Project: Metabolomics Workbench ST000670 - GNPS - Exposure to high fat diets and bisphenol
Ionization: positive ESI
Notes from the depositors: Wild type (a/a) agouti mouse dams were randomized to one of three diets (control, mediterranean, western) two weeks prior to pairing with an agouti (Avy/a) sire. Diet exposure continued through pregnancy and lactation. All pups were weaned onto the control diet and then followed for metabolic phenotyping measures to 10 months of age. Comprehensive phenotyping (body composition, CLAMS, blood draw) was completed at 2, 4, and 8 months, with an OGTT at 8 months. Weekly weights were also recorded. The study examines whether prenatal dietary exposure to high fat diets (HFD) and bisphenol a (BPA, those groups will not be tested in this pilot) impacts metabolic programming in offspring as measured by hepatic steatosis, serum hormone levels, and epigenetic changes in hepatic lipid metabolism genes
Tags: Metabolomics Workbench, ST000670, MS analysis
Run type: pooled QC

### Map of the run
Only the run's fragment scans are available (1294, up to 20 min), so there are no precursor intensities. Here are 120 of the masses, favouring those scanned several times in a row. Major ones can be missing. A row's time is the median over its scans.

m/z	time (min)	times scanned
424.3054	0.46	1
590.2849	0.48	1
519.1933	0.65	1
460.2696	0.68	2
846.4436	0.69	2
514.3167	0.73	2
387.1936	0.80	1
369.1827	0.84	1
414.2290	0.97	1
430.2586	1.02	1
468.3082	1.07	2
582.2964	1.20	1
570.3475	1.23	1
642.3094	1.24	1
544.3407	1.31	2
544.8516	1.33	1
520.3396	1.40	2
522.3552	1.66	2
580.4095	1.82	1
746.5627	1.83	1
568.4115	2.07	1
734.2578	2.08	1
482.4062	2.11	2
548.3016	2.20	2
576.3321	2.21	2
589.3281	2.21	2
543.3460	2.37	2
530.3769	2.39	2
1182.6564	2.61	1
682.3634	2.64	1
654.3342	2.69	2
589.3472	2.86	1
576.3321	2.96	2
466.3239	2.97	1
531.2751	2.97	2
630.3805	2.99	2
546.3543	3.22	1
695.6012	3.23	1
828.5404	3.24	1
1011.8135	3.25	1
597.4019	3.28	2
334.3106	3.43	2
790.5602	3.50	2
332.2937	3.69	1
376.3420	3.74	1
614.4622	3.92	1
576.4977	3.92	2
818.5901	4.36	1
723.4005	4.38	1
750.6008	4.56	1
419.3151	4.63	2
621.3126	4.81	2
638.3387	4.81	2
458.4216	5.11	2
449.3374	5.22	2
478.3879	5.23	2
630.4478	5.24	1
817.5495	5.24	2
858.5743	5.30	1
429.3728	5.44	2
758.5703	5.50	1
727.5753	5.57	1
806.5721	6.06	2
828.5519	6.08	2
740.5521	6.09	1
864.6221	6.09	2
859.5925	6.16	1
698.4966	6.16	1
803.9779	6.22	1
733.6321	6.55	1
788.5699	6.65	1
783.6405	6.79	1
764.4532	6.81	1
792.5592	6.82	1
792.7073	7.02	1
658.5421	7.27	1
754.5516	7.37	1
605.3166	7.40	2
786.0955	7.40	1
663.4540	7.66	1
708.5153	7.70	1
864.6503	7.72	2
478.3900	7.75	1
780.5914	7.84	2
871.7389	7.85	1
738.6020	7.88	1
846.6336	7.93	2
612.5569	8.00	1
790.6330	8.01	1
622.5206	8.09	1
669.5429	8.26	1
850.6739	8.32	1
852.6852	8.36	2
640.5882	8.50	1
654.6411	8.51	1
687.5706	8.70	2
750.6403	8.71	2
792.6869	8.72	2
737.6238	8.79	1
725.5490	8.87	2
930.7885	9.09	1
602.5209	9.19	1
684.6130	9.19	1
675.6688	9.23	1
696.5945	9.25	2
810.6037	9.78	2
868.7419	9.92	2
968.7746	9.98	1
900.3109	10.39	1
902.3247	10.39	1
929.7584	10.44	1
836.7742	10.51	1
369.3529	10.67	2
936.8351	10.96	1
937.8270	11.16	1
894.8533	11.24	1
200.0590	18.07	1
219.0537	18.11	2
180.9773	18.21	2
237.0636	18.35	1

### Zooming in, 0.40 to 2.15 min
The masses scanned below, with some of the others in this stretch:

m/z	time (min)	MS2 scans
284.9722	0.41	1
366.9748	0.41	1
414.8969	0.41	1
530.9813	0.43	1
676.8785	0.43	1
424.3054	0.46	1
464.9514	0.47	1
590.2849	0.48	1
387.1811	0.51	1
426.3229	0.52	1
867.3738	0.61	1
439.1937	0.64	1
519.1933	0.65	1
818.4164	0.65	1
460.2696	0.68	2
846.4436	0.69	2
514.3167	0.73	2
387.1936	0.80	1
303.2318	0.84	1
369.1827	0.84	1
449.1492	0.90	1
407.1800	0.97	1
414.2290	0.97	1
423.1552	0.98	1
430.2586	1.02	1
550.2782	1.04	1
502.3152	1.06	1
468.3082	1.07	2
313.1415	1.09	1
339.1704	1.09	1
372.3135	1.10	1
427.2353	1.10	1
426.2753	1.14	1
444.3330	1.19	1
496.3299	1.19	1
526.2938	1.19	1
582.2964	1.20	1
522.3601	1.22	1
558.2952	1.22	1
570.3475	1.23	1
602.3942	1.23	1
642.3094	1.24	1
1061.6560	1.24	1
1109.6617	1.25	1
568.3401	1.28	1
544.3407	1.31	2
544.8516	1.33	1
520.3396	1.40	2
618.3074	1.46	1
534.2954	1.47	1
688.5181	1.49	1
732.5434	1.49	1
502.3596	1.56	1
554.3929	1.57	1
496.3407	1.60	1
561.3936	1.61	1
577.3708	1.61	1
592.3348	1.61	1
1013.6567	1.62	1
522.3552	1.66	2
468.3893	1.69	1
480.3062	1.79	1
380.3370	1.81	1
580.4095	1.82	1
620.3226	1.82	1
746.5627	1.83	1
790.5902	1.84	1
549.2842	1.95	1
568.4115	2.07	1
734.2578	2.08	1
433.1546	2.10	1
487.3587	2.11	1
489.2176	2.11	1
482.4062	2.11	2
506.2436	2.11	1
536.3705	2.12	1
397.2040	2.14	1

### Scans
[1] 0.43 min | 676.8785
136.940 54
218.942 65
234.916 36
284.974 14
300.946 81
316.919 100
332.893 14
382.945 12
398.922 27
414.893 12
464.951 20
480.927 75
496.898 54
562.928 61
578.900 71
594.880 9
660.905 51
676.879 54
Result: Likely inorganic or metal-containing ion. Estimated probability 0.80.

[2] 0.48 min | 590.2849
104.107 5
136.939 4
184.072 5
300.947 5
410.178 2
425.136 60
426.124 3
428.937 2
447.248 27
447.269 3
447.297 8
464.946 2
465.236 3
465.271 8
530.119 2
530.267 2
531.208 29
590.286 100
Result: Mass differences fit C3H9N to 531.208. Fragments with one fitting formula: 104.107 C5H14NO+.

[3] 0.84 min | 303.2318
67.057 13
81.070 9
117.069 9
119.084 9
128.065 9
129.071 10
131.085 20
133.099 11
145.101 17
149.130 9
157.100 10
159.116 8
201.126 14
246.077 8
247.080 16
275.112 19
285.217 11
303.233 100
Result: Ion formula C20H31O2+; adduct and structure open.

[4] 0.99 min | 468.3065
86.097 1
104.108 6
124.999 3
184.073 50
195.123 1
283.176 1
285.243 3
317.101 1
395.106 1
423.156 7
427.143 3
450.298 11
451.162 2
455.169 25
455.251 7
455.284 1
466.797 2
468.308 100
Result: Tentative composition C22H47NO7P+. Estimated probability 0.80. Class: Glycerophospholipids.
Fragment ions:
  104.108 C5H14NO+
  124.999 C2H6O4P+
  184.073 C5H15NO4P+
  285.243 C17H33O3+
  450.298 C22H45NO6P+ (loss of H2O)
  468.308 precursor

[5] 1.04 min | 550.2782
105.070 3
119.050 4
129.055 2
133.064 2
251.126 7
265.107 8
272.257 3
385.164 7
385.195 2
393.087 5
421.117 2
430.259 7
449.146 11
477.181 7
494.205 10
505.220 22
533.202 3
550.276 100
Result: Mass differences fit C2H7N to 505.220. Fragments with one fitting formula: 105.070 C8H9+.

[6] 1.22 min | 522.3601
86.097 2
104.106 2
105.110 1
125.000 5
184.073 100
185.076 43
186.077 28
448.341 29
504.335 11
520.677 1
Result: Ion formula C26H53NO7P+; adduct and structure open.

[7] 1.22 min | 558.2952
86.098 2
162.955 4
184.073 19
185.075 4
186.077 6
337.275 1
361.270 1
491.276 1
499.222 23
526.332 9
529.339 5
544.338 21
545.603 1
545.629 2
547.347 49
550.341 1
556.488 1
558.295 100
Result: Tentative composition C26H50KNO7P+. This ion alone may not settle the call.

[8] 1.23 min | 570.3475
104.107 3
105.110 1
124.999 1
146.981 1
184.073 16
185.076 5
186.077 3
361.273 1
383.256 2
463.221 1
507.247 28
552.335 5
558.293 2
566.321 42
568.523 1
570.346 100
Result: Ion formula C30H51NO7P+; adduct and structure open. What was isolated is the M+2 isotope of that ion.

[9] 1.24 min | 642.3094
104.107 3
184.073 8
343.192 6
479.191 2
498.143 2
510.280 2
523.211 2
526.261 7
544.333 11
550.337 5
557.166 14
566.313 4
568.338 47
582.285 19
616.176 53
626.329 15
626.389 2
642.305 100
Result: Mass differences fit C2H4O2 to 582.285, H3PO4 to 544.333. Fragments with one fitting formula: 104.107 C5H14NO+.

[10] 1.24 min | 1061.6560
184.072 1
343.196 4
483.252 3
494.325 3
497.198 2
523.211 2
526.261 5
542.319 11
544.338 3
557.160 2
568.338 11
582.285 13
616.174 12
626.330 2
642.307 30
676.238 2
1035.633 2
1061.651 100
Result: Tentative composition C52H100N2NaO14P2+. This ion alone may not settle the call.

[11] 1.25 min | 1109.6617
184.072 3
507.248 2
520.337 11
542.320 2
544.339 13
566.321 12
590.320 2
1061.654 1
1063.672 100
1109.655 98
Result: Ion formula C56H100N2NaO14P2+; adduct and structure open. This ion alone may not settle the call.

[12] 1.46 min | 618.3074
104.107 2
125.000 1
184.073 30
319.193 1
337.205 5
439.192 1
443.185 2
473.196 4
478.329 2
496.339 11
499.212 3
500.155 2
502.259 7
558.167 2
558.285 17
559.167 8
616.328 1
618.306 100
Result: Mass differences fit C2H4O2 to 558.285. Fragments with one fitting formula: 104.107 C5H14NO+.

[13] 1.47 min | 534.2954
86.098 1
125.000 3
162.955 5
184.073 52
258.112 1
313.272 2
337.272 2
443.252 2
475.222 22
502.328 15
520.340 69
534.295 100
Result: Tentative composition C24H50KNO7P+.

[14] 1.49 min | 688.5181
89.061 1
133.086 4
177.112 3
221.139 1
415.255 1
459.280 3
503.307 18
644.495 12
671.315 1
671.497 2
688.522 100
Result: Tentative composition C34H74NO12+. Estimated probability 0.73. Class: Organooxygen compounds. This scan alone may not settle the call.
Chance of each structure for C34H70O12 [M+NH4]+:
  CCCCCCCCCCCCOCCOCCOCCOCCOCCOCCOCCOCCOCCOCCOCCO, p=0.11
  CCCCCCCCCCC(C)OCCOCCOCCOCCOCCOCCOCCOCCOCCOCCOCCO (in silico), p=0.04
  not listed, p=0.85
Fragment ions:
  89.061 C4H9O2+
  133.086 C6H13O3+
  177.112 C8H17O4+
  221.139 C10H21O5+
  415.255 C18H39O10+
  459.280 C20H43O11+
  503.307 C22H47O12+
  671.497 C34H71O12+ (loss of NH3)
  688.522 precursor

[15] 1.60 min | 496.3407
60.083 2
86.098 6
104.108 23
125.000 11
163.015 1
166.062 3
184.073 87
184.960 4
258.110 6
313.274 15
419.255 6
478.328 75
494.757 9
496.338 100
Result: Lipid: LPC 16:0 (C24H50NO7P, [M+H]+).
Fragment ions:
  86.098 C5H12N+
  104.108 C5H14NO+
  125.000 C2H6O4P+
  184.073 C5H15NO4P+
  258.110 C8H21NO6P+
  313.274 C19H37O3+
  419.255 C21H40O6P+
  478.328 C24H49NO6P+ (loss of H2O)
  496.338 precursor

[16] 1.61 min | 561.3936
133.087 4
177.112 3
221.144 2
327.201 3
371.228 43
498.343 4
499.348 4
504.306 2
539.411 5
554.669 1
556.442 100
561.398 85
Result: Tentative composition C28H58NaO9+.

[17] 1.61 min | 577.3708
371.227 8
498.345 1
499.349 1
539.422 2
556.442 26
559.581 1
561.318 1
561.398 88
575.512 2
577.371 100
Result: Ion formula C28H58KO9+; adduct and structure open. This ion alone may not settle the call. Much of the strong signal is not assigned to this ion.

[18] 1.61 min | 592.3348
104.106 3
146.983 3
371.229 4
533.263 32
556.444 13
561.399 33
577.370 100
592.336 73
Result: Tentative composition C30H52NNaO7P+. Much of the strong signal is not assigned to this ion.

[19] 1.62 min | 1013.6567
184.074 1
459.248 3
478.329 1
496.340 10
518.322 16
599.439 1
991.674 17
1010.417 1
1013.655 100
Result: Elutes with scan 15, and the two masses fit one molecule, C24H50NO7P, as [M+H]+ there and [2M+Na]+ here. So this ion is probably C48H100N2NaO14P2+.

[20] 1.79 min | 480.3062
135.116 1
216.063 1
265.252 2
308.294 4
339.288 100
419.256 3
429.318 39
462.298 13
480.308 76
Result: Tentatively the lipid LPE 18:1 (C23H46NO7P, [M+H]+). Estimated probability 0.51.
Fragment ions:
  339.288 C21H39O3+
  462.298 C23H45NO6P+ (loss of H2O)
  480.308 precursor

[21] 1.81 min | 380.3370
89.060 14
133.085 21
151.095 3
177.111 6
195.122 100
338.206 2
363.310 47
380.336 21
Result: Likely 3,6,9,12-Tetraoxatetracosan-1-ol, CCCCCCCCCCCCOCCOCCOCCOCCO or a close isomer (C20H42O5, [M+NH4]+). Estimated probability 0.79. Class: Organooxygen compounds.
Fragment ions:
  195.122 C8H19O5+
  363.310 C20H43O5+ (loss of NH3)
  380.336 precursor

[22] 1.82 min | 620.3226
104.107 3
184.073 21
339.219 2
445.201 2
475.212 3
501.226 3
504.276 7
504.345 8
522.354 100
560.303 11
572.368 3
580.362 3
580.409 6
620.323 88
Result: Mass differences fit C2H4O2 to 560.303. Ranked ion formulas (unconfirmed): C31H51KNO9+ 0.10.

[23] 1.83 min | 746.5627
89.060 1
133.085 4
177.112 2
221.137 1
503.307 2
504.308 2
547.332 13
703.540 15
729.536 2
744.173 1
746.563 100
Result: Mass differences fit NH3 to 729.536. Fragments with one fitting formula: 89.060 C4H9O2+.

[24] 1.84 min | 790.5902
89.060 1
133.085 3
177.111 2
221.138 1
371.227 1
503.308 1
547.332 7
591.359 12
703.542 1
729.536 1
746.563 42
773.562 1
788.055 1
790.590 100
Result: Tentative composition C39H84NO14+. This spectrum alone may not be enough to confirm it.

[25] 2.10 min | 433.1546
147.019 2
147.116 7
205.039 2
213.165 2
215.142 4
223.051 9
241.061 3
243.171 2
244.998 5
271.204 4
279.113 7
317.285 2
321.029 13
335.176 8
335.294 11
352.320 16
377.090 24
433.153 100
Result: Mass differences fit C4H8 to 377.090, H3PO4 to 335.176.

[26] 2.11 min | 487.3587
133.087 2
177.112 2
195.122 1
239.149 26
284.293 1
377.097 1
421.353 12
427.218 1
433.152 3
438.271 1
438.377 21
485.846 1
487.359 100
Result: Tentative composition C25H52NaO7+. This ion alone may not settle the call. Estimated probability 0.74.
Fragment ions:
  195.122 C8H19O5+
  239.149 C10H23O6+
  421.353 C23H49O6+ (loss of C2H3NaO)
  487.359 precursor

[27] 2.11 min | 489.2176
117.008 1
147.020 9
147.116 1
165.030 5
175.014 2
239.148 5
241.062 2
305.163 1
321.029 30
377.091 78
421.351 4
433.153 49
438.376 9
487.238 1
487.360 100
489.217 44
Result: Tentative composition C23H39O7P2+. This ion alone may not settle the call. Estimated probability 0.80.
Fragment ions:
  147.020 C5H8O3P+
  165.030 C5H10O4P+
  321.029 C11H15O7P2+
  377.091 C15H23O7P2+
  433.153 C19H31O7P2+ (loss of C4H8)
  489.217 precursor

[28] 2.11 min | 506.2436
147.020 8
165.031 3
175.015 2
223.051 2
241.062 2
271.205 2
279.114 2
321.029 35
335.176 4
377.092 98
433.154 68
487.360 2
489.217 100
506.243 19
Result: Ion C23H42NO7P2+, likely [M+NH4]+ of C23H38O7P2; structure open. Estimated probability 0.81.
Chance of each structure for C23H38O7P2 [M+NH4]+:
  CC(C)(C)c1cc(C(C)(C)C)c(OP2OCC3(CO2)COP(=O)(O)OC3)c(C(C)(C)C)c1 (in silico), p=0.18
  not listed, p=0.82
Fragment ions:
  147.020 C5H8O3P+
  321.029 C11H15O7P2+
  377.092 C15H23O7P2+
  433.154 C19H31O7P2+ (loss of C4H11N)
  489.217 C23H39O7P2+ (loss of NH3)
  506.243 precursor

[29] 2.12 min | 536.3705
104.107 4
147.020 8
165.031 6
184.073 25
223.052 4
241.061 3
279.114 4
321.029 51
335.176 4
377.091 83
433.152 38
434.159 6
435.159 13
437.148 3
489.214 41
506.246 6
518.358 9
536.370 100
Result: Tentative composition C27H55NO7P+. This scan alone may not settle the call. Much of the strong signal is not assigned to this ion.

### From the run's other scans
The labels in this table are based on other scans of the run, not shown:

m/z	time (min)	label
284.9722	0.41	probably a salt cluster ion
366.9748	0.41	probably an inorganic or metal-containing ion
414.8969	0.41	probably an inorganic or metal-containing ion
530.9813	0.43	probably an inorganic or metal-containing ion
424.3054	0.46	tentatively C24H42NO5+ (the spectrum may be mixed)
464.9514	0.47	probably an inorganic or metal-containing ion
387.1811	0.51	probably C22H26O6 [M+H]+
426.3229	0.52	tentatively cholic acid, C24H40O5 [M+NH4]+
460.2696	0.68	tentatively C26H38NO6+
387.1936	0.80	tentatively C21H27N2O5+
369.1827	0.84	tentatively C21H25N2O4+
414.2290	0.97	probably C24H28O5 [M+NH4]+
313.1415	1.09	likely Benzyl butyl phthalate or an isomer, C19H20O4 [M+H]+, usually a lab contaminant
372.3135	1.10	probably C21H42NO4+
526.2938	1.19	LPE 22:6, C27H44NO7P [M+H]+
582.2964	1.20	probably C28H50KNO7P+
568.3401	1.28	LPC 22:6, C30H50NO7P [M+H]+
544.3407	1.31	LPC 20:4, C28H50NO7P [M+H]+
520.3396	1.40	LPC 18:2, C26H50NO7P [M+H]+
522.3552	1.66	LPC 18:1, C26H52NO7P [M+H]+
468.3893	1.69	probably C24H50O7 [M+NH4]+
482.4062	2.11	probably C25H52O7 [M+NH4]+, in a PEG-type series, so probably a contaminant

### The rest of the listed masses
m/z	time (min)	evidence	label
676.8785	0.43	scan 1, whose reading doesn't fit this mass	unassigned
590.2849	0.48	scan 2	unassigned
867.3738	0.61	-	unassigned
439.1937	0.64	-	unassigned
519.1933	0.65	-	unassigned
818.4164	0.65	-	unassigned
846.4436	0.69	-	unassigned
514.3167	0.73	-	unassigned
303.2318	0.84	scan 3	probably C20H31O2+
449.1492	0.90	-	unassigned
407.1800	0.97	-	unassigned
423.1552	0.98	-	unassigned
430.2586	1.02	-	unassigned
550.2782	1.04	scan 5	unassigned
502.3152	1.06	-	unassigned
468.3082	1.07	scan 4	tentatively C22H47NO7P+
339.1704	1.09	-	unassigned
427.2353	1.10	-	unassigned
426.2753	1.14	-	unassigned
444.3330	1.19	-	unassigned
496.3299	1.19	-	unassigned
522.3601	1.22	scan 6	probably C26H53NO7P+
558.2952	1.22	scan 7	tentatively C26H50KNO7P+
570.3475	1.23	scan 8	perhaps an isotope peak of C30H51NO7P+
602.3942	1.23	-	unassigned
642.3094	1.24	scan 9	unassigned
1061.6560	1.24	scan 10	tentatively C52H100N2NaO14P2+
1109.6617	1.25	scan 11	probably C56H100N2NaO14P2+
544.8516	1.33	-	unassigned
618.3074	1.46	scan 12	unassigned
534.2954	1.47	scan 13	tentatively C24H50KNO7P+
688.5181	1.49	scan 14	tentatively C34H74NO12+
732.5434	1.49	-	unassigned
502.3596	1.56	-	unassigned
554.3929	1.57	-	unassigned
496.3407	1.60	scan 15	LPC 16:0, C24H50NO7P [M+H]+
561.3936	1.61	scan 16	tentatively C28H58NaO9+
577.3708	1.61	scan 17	probably C28H58KO9+ (the spectrum may be mixed)
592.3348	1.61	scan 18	tentatively C30H52NNaO7P+ (the spectrum may be mixed)
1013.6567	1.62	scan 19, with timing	probably [2M+Na]+ of the molecule that gives 496.3407 (LPC 16:0)
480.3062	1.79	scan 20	tentatively LPE 18:1, C23H46NO7P [M+H]+
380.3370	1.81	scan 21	likely 3,6,9,12-Tetraoxatetracosan-1-ol or an isomer, C20H42O5 [M+NH4]+, usually a lab contaminant
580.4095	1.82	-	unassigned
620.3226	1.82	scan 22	unassigned
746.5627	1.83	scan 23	unassigned
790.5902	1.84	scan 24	tentatively C39H84NO14+
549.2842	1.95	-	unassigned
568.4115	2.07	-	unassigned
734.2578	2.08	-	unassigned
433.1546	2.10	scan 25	unassigned
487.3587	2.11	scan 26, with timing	probably [M+Na]+ of the molecule that gives 482.4062 (C25H52O7), in a PEG-type series, so probably a contaminant
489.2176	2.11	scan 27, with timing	probably [M+H]+ of the molecule that gives 506.2436 (C23H38O7P2)
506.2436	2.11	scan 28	probably C23H38O7P2 [M+NH4]+
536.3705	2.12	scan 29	tentatively C27H55NO7P+ (the spectrum may be mixed)
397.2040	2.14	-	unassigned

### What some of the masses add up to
- At 1.60 min, 2 masses probably come from one molecule, LPC 16:0 (C24H50NO7P): 496.3407 [M+H]+ and 1013.6567 [2M+Na]+.
- At 2.11 min, 2 masses probably come from one molecule, C25H52O7, in a PEG-type series, so probably a contaminant: 482.4062 [M+NH4]+ and 487.3587 [M+Na]+.
- At 2.11 min, 2 masses probably come from one molecule, C23H38O7P2: 506.2436 [M+NH4]+ and 489.2176 [M+H]+.